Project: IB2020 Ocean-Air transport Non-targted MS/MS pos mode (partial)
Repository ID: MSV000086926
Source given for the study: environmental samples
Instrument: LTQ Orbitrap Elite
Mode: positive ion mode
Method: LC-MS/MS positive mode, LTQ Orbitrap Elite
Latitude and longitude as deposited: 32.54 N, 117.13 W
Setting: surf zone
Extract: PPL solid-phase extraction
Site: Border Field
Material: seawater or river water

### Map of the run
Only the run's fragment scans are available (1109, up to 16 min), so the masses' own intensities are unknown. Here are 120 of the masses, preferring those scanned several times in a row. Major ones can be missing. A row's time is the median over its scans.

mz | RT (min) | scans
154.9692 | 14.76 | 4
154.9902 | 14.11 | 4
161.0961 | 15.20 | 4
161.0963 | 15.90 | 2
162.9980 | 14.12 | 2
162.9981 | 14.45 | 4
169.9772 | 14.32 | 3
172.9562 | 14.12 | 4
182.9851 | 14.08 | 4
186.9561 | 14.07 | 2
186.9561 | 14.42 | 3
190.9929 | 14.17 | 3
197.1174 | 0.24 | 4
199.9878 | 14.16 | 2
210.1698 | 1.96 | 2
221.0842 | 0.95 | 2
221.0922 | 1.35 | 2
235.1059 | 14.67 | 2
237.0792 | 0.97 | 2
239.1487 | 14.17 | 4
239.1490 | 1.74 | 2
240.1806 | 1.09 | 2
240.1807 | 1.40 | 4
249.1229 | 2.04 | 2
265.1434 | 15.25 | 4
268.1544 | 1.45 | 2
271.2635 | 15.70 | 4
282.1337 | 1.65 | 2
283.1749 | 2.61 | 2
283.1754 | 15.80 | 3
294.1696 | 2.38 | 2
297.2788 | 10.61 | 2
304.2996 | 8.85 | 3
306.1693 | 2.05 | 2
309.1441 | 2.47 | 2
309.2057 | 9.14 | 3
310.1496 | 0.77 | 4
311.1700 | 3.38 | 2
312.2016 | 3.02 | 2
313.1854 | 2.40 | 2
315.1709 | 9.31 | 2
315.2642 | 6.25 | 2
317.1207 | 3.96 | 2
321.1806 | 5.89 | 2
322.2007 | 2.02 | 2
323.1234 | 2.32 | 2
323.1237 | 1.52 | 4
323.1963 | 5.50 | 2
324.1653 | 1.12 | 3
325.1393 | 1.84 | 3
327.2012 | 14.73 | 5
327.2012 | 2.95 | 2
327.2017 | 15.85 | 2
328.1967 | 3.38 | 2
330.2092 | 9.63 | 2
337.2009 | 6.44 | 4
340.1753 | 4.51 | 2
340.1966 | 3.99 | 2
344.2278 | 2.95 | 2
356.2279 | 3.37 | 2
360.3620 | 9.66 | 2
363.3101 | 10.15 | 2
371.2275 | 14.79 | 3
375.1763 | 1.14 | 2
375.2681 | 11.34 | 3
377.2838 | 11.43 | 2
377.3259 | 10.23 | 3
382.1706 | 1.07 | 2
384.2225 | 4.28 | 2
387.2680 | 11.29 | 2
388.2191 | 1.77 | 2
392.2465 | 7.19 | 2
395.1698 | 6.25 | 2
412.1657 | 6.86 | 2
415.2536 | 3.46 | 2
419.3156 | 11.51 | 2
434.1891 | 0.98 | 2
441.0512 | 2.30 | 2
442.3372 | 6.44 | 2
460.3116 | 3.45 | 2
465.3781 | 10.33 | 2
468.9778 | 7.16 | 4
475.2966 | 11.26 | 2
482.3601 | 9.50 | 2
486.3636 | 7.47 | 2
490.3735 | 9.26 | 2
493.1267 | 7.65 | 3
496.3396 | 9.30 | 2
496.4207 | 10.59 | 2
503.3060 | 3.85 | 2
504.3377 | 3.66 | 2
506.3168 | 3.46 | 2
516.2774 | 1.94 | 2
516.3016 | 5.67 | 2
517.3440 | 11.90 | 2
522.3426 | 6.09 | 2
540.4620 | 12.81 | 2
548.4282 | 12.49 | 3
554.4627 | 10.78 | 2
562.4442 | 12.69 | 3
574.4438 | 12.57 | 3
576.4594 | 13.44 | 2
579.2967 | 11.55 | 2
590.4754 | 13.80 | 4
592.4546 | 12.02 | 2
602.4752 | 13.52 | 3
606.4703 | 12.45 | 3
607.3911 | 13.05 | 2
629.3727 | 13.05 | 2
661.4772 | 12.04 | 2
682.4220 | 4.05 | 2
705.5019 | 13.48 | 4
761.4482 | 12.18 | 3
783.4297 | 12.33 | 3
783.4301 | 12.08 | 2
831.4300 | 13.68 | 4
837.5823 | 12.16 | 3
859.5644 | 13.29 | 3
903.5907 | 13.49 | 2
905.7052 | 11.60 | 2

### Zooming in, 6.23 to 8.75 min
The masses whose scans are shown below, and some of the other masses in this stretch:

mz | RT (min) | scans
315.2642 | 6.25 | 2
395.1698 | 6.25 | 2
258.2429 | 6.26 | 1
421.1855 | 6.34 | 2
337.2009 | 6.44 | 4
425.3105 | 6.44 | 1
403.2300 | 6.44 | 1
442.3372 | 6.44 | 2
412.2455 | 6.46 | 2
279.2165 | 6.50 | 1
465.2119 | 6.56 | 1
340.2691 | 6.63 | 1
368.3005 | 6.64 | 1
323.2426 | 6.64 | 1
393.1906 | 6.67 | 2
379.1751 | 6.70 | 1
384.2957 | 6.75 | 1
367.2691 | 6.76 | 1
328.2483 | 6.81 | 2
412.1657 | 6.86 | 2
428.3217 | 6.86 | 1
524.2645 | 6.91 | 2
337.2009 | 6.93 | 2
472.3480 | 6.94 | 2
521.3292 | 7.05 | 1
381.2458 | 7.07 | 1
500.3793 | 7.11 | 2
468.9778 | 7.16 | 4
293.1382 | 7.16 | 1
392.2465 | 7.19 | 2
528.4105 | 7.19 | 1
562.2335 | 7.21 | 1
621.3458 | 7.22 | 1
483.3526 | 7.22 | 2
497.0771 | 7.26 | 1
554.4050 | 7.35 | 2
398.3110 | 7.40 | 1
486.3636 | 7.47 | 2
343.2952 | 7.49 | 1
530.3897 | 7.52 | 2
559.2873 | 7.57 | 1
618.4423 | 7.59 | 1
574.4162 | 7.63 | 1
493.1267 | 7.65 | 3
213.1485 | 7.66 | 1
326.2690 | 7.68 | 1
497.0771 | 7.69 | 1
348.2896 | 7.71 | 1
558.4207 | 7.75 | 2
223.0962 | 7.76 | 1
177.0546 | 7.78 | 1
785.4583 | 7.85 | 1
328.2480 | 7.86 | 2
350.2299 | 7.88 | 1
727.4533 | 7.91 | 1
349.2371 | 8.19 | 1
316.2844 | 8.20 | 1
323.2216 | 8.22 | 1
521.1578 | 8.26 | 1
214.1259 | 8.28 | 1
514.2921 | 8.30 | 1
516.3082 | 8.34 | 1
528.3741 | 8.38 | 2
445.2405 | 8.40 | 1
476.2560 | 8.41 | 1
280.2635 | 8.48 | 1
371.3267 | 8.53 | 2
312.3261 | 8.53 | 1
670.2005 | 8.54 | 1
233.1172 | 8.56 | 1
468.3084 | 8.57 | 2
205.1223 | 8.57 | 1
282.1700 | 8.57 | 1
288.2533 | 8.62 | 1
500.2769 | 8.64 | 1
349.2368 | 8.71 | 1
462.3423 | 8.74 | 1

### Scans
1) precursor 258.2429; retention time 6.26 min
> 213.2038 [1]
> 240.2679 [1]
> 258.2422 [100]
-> Best ion formula, uncertain: C15H32NO2+. A better scan would help confirm this.

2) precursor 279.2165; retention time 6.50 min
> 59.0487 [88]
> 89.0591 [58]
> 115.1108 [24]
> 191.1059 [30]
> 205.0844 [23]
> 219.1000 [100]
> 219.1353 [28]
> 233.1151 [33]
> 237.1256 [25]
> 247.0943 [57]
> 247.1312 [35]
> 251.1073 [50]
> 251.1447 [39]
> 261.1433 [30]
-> Small ions: 115.1108 C7H15O+, 89.0591 C4H9O2+, 59.0487 C3H7O+. Often a marker: 89.0591 (polyethylene glycol unit); isomers are possible. No confident formula. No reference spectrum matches.

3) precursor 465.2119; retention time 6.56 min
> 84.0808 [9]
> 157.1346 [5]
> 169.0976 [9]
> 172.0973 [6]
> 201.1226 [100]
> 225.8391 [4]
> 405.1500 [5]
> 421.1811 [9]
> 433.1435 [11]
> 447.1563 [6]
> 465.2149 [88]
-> Best ion formula, uncertain: C24H33O9+. A better scan would help confirm this.

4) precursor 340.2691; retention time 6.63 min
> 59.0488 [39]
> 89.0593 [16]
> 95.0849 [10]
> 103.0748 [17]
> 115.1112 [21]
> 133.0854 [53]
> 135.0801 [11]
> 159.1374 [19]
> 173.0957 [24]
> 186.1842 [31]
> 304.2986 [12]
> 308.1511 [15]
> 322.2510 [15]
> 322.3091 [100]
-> Best ion formula, uncertain: C16H38NO6+. The call may need more than this one scan. Estimated probability 0.61.
Peak assignments: 186.1842 = C11H24NO+; 159.1374 = C9H19O2+; 135.0801 = C9H11O+; 133.0854 = C6H13O3+; 115.1112 = C7H15O+; 103.0748 = C5H11O2+; 95.0849 = C7H11+; 89.0593 = C4H9O2+; 59.0488 = C3H7O+

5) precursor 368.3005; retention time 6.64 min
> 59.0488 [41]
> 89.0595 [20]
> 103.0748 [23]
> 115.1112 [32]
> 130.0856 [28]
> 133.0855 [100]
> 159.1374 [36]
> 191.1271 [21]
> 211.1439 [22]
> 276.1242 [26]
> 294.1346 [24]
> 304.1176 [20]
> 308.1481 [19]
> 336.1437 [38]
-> Best ion formula, uncertain: C18H42NO6+. The call may need more than this one scan. Estimated probability 0.68.
Peak assignments: 191.1271 = C9H19O4+; 159.1374 = C9H19O2+; 133.0855 = C6H13O3+; 115.1112 = C7H15O+; 103.0748 = C5H11O2+; 89.0595 = C4H9O2+; 59.0488 = C3H7O+

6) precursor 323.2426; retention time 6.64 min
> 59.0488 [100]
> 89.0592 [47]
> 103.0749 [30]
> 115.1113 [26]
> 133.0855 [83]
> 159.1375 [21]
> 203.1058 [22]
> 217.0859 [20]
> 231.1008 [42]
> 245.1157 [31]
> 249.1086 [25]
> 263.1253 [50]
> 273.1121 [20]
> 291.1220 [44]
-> Small ions: 159.1375 C9H19O2+, 133.0855 C6H13O3+, 115.1113 C7H15O+, 103.0749 C5H11O2+, 89.0592 C4H9O2+, 59.0488 C3H7O+. Often a marker: 133.0855 (polyethylene glycol unit), 89.0592 (polyethylene glycol unit); isomers are possible. No confident formula. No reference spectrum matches.

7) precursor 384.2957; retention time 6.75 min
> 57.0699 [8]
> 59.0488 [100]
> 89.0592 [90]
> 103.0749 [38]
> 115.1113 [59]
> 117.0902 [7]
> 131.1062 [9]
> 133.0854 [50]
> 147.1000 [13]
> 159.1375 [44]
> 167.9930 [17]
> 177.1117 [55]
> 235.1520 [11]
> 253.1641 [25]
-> Small ions: 159.1375 C9H19O2+, 133.0854 C6H13O3+, 131.1062 C7H15O2+, 117.0902 C6H13O2+, 115.1113 C7H15O+, 103.0749 C5H11O2+, 89.0592 C4H9O2+, 59.0488 C3H7O+, 57.0699 C4H9+. Often a marker: 133.0854 (polyethylene glycol unit), 89.0592 (polyethylene glycol unit); isomers are possible. No confident formula. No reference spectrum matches.

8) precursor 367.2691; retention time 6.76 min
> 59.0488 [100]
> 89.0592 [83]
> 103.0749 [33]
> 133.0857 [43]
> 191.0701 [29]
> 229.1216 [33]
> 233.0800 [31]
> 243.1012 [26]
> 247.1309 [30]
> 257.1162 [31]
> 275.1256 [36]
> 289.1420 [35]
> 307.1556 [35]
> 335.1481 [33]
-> Best ion formula, uncertain: C18H39O7+.

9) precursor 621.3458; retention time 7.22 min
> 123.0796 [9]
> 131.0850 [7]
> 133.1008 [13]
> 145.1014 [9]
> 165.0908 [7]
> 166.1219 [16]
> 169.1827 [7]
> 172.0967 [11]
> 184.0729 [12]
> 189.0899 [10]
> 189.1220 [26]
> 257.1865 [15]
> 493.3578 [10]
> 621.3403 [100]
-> Small ions: 172.0967 C8H14NO3+, 166.1219 C10H16NO+, 165.0908 C10H13O2+, 133.1008 C10H13+, 131.0850 C10H11+, 123.0796 C8H11O+. No confident formula. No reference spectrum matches.

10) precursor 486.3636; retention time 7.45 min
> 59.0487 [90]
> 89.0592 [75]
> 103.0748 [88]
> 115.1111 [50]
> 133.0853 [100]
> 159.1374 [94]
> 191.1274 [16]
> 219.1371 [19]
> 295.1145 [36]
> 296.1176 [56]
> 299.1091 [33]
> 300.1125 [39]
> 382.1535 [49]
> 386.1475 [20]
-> C23H52NO9+; most likely C23H48O9 as [M+NH4]+. No structure assigned. Estimated probability 0.91. Class: Organooxygen compounds. A better scan would help confirm this.
Peak assignments: 219.1371 = C14H19O2+; 191.1274 = C9H19O4+; 159.1374 = C9H19O2+; 133.0853 = C6H13O3+; 115.1111 = C7H15O+; 103.0748 = C5H11O2+; 89.0592 = C4H9O2+; 59.0487 = C3H7O+

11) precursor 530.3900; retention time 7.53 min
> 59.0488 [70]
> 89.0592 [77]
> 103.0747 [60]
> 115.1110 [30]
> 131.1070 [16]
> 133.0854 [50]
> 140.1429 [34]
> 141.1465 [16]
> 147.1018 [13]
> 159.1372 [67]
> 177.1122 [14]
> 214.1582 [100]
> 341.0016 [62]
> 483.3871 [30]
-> The ion is C25H56NO10+. Estimated probability 0.92. Class: Organooxygen compounds. A better scan would help confirm this.
Peak assignments: 214.1582 = C15H20N+; 177.1122 = C8H17O4+; 159.1372 = C9H19O2+; 147.1018 = C7H15O3+; 133.0854 = C6H13O3+; 131.1070 = C7H15O2+; 115.1110 = C7H15O+; 103.0747 = C5H11O2+; 89.0592 = C4H9O2+; 59.0488 = C3H7O+

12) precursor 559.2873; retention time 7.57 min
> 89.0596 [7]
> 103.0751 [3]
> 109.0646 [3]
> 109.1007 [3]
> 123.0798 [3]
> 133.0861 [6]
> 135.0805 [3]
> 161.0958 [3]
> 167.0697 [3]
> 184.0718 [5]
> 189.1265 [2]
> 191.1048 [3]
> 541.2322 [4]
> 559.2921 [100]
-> Small ions: 167.0697 C9H11O3+, 123.0798 C8H11O+, 109.1007 C8H13+, 109.0646 C7H9O+, 103.0751 C5H11O2+, 89.0596 C4H9O2+. Often a marker: 89.0596 (polyethylene glycol unit); isomers are possible. No confident formula. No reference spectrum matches.

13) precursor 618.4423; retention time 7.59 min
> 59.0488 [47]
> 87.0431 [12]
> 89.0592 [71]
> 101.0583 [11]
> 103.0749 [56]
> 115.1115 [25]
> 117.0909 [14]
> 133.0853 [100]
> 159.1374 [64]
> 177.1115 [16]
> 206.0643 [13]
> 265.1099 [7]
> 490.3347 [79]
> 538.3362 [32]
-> Best ion formula, uncertain: C29H64NO12+. Estimated probability 0.63.
Peak assignments: 206.0643 = C7H12NO6+; 177.1115 = C8H17O4+; 159.1374 = C9H19O2+; 133.0853 = C6H13O3+; 117.0909 = C6H13O2+; 115.1115 = C7H15O+; 103.0749 = C5H11O2+; 101.0583 = C5H9O2+; 89.0592 = C4H9O2+; 87.0431 = C4H7O2+; 59.0488 = C3H7O+

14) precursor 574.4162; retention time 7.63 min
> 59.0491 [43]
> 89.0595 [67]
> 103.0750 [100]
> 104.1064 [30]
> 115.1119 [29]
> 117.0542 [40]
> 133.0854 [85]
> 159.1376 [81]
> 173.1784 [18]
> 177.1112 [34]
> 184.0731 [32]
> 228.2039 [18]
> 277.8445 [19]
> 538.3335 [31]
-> Small ions: 159.1376 C9H19O2+, 133.0854 C6H13O3+, 117.0542 C5H9O3+, 104.1064 C5H14NO+, 103.0750 C5H11O2+, 89.0595 C4H9O2+, 59.0491 C3H7O+. Often a marker: 133.0854 (polyethylene glycol unit), 104.1064 (choline), 89.0595 (polyethylene glycol unit); isomers are possible. No confident formula. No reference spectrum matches.

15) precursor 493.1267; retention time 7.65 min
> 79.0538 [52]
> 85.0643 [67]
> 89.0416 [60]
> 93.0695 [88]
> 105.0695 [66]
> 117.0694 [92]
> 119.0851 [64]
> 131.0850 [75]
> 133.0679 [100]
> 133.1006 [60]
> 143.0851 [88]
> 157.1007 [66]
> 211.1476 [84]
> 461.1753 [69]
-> Small ions: 157.1007 C12H13+, 143.0851 C11H11+, 133.1006 C10H13+, 131.0850 C10H11+, 119.0851 C9H11+, 117.0694 C9H9+, 105.0695 C8H9+, 93.0695 C7H9+, 85.0643 C5H9O+, 79.0538 C6H7+. No confident formula. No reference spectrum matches.

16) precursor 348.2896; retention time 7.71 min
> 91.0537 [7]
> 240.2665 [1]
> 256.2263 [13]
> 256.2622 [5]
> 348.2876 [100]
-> C22H38NO2+; most likely C22H38NO2 as [M]+. No structure assigned. Estimated probability 0.86.
Candidates for C22H38NO2 [M]+, with the chance of each: C[N+](C)(CCCCCCCCCCCCC(=O)O)Cc1ccccc1 (in silico), p=14%; Benzyl-(1-methoxycarbonyl-undecyl)-dimethyl-ammonium, CCCCCCCCCCC(C(=O)OC)[N+](C)(C)Cc1ccccc1, p=12%; something else, p=74%
Peak assignments: 348.2876 = C22H38NO2+ (precursor); 256.2622 = C16H34NO+; 256.2263 = C15H30NO2+; 91.0537 = C7H7+

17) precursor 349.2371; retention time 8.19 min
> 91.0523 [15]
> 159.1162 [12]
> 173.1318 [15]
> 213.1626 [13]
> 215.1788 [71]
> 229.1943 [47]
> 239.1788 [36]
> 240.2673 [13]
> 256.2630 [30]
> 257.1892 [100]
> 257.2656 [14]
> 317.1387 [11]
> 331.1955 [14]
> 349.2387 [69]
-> The ion is C21H33O4+. Estimated probability 1.00.
Peak assignments: 349.2387 = C21H33O4+ (precursor); 257.1892 = C18H25O+; 239.1788 = C18H23+; 229.1943 = C17H25+; 215.1788 = C16H23+; 213.1626 = C16H21+; 173.1318 = C13H17+; 159.1162 = C12H15+

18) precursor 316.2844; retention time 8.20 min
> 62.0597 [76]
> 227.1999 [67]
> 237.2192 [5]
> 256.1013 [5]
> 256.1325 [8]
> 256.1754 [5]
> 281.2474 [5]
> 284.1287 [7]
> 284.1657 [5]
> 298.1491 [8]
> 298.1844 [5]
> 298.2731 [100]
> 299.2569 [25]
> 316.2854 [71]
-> C18H38NO3+; most likely C18H37NO3 as [M+H]+. No structure assigned. Estimated probability 0.91. Class: Organonitrogen compounds.
Candidates for C18H37NO3 [M+H]+, with the chance of each: O=C(CCCCCCCCCCCCCCCO)NCCO (in silico), p=10%; something else, p=90%
Peak assignments: 316.2854 = C18H38NO3+ (precursor); 299.2569 = C18H35O3+; 298.2731 = C18H36NO2+; 227.1999 = C14H27O2+; 62.0597 = C2H8NO+

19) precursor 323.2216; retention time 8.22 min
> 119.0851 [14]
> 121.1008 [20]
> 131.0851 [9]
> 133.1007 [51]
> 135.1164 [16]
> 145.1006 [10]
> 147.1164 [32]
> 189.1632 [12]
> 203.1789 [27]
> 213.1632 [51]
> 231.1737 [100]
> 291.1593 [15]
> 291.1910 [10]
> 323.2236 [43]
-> The ion is C19H31O4+. Estimated probability 1.00.
Peak assignments: 323.2236 = C19H31O4+ (precursor); 231.1737 = C16H23O+; 213.1632 = C16H21+; 203.1789 = C15H23+; 189.1632 = C14H21+; 147.1164 = C11H15+; 145.1006 = C11H13+; 135.1164 = C10H15+; 133.1007 = C10H13+; 131.0851 = C10H11+; 121.1008 = C9H13+; 119.0851 = C9H11+

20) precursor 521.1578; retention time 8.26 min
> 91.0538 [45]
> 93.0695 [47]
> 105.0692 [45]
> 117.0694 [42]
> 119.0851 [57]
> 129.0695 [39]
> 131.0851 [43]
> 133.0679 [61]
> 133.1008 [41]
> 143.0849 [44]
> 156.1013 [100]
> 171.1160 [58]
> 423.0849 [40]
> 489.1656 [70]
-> Small ions: 171.1160 C13H15+, 156.1013 C8H14NO2+, 143.0849 C11H11+, 133.1008 C10H13+, 131.0851 C10H11+, 129.0695 C10H9+, 119.0851 C9H11+, 117.0694 C9H9+, 105.0692 C8H9+, 93.0695 C7H9+, 91.0538 C7H7+. Often a marker: 91.0538 (benzyl or tropylium); isomers are possible. No confident formula. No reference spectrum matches.

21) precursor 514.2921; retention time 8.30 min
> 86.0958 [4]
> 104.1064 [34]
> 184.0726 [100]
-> [M+H]+ of LPC 18:5, C26H44NO7P (rule-based lipid annotation).
Peak assignments: 184.0726 = C5H15NO4P+; 104.1064 = C5H14NO+; 86.0958 = C5H12N+

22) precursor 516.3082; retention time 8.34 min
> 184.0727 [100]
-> lysophosphatidylcholine; LPC 18:4; C26H46NO7P; [M+H]+. Double-bond position and branching are not determined.
Peak assignments: 184.0727 = C5H15NO4P+

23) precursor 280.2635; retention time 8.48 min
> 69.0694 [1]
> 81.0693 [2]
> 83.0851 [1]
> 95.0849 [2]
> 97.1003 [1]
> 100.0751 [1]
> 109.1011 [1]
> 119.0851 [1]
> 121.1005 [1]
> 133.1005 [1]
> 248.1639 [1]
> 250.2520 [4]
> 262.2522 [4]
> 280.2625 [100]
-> A weak lead: SPB 18:2;O2, C18H35NO2, [M+H-H2O]+. Estimated probability 0.55.
Peak assignments: 280.2625 = C18H34NO+ (precursor); 262.2522 = C18H32N+; 250.2520 = C17H32N+; 133.1005 = C10H13+; 121.1005 = C9H13+; 119.0851 = C9H11+; 109.1011 = C8H13+; 100.0751 = C5H10NO+; 97.1003 = C7H13+; 95.0849 = C7H11+; 83.0851 = C6H11+; 81.0693 = C6H9+; 69.0694 = C5H9+

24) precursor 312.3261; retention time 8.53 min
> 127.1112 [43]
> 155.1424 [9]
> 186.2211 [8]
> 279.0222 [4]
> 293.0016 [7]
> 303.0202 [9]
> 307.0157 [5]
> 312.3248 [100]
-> The ion is C20H42NO+. Estimated probability 1.00.
Peak assignments: 312.3248 = C20H42NO+ (precursor); 186.2211 = C12H28N+; 155.1424 = C10H19O+; 127.1112 = C8H15O+

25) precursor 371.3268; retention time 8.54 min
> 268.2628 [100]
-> The ion is C21H43N2O3+. Estimated probability 1.00.
Peak assignments: 268.2628 = C17H34NO+

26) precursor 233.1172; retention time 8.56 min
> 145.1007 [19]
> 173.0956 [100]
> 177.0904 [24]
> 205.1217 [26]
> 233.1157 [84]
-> The ion is C14H17O3+. Estimated probability 1.00.
Peak assignments: 233.1157 = C14H17O3+ (precursor); 205.1217 = C13H17O2+; 177.0904 = C11H13O2+; 173.0956 = C12H13O+; 145.1007 = C11H13+

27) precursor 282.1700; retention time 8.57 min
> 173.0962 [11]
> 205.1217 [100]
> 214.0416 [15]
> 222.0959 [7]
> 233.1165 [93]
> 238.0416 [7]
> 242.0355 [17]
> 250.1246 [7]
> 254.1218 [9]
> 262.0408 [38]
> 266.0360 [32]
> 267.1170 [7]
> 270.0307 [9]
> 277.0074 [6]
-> C15H24NO4+; most likely C15H20O4 as [M+NH4]+. No structure assigned. Estimated probability 0.71.
Peak assignments: 233.1165 = C14H17O3+; 205.1217 = C13H17O2+; 173.0962 = C12H13O+

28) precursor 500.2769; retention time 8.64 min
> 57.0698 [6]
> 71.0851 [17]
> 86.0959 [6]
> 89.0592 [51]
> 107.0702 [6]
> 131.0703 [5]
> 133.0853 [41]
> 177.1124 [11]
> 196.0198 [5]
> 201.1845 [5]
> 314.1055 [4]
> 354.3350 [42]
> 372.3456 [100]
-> The ion is C25H43NO7P+. A better scan would help confirm this.

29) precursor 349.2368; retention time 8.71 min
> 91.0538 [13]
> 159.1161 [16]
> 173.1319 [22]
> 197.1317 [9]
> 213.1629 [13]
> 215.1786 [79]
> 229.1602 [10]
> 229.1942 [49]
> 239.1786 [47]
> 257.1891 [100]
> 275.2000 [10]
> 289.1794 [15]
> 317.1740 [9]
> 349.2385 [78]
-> C21H33O4+; most likely C21H32O4 as [M+H]+. No structure assigned. Estimated probability 0.75.
Peak assignments: 349.2385 = C21H33O4+ (precursor); 289.1794 = C18H25O3+; 275.2000 = C18H27O2+; 257.1891 = C18H25O+; 239.1786 = C18H23+; 229.1942 = C17H25+; 215.1786 = C16H23+; 213.1629 = C16H21+; 173.1319 = C13H17+; 159.1161 = C12H15+; 91.0538 = C7H7+

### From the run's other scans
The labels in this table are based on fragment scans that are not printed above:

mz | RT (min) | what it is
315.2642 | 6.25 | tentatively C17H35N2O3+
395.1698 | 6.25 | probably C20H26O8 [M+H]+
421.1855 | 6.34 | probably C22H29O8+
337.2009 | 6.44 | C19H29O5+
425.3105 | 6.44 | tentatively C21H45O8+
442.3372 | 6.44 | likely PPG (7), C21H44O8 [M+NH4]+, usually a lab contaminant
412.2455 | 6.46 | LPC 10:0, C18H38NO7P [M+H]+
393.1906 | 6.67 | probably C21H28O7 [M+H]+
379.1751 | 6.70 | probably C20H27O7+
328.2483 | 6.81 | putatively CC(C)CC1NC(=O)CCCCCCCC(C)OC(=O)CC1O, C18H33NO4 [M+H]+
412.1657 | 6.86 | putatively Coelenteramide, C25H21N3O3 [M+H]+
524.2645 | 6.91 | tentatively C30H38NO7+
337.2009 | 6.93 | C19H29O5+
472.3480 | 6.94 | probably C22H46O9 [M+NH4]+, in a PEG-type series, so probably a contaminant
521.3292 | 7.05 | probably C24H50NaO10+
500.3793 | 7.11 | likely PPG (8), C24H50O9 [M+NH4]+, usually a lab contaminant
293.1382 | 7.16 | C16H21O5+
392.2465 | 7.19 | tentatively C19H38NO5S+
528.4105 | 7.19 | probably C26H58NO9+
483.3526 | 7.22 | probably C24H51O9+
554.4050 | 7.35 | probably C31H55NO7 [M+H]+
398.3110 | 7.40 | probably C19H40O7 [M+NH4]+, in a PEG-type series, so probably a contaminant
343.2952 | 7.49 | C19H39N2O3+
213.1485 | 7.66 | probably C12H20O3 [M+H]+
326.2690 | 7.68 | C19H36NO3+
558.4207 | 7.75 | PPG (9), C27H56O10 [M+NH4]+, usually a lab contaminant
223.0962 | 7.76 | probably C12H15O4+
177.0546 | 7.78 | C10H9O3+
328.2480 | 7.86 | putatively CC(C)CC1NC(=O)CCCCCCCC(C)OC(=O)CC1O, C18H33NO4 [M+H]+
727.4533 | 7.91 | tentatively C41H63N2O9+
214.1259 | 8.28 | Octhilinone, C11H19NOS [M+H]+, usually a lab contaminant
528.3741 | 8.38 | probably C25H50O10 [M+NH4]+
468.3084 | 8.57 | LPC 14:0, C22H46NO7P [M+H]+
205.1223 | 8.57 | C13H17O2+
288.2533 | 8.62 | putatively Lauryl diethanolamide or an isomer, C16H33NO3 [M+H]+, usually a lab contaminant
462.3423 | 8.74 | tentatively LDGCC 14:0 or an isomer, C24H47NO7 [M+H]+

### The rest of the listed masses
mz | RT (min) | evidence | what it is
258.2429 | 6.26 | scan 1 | tentatively C15H32NO2+
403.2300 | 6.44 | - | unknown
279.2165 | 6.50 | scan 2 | unknown
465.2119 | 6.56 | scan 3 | tentatively C24H33O9+
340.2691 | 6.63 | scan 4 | tentatively C16H38NO6+, in a PEG-type series, so probably a contaminant
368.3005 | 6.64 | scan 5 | tentatively C18H42NO6+
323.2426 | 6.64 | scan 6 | unknown
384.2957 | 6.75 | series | likely an ethoxylated polymer, one of a series with steps of C2H4O
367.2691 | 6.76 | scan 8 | tentatively C18H39O7+
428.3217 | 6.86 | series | likely an ethoxylated polymer, one of a series with steps of C2H4O
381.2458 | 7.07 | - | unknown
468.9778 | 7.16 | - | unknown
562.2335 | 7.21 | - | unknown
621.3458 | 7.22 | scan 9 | unknown
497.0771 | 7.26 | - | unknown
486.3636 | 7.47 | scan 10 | probably C23H48O9 [M+NH4]+, in a PEG-type series, so probably a contaminant
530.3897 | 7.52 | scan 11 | probably C25H56NO10+, in a PEG-type series, so probably a contaminant
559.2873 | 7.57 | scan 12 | unknown
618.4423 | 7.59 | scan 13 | tentatively C29H64NO12+, in a PEG-type series, so probably a contaminant
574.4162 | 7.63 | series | likely an ethoxylated polymer, one of a series with steps of C2H4O
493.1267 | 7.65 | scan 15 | unknown
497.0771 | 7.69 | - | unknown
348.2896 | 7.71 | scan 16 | probably C22H38NO2 [M]+
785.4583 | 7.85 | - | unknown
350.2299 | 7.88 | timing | probably [M+Na]+ of the molecule that gives 328.2480 (putatively CC(C)CC1NC(=O)CCCCCCCC(C)OC(=O)CC1O)
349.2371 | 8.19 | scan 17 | C21H33O4+
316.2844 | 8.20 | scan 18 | probably C18H37NO3 [M+H]+
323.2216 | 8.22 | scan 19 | C19H31O4+
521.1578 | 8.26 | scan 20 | unknown
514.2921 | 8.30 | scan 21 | LPC 18:5, C26H44NO7P [M+H]+
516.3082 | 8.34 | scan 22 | LPC 18:4, C26H46NO7P [M+H]+
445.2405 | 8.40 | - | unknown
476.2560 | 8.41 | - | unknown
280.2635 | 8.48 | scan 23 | tentatively SPB 18:2;O2, C18H35NO2 [M+H-H2O]+
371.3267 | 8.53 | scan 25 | C21H43N2O3+
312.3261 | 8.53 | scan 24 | C20H42NO+
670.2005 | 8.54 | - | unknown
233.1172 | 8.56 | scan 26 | C14H17O3+
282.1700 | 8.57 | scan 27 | probably C15H20O4 [M+NH4]+
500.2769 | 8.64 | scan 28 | probably C25H43NO7P+
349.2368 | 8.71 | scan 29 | probably C21H32O4 [M+H]+

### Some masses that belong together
- At 7.86 min, 2 masses probably come from one molecule, putatively CC(C)CC1NC(=O)CCCCCCCC(C)OC(=O)CC1O (C18H33NO4): 328.2480 [M+H]+ and 350.2299 [M+Na]+.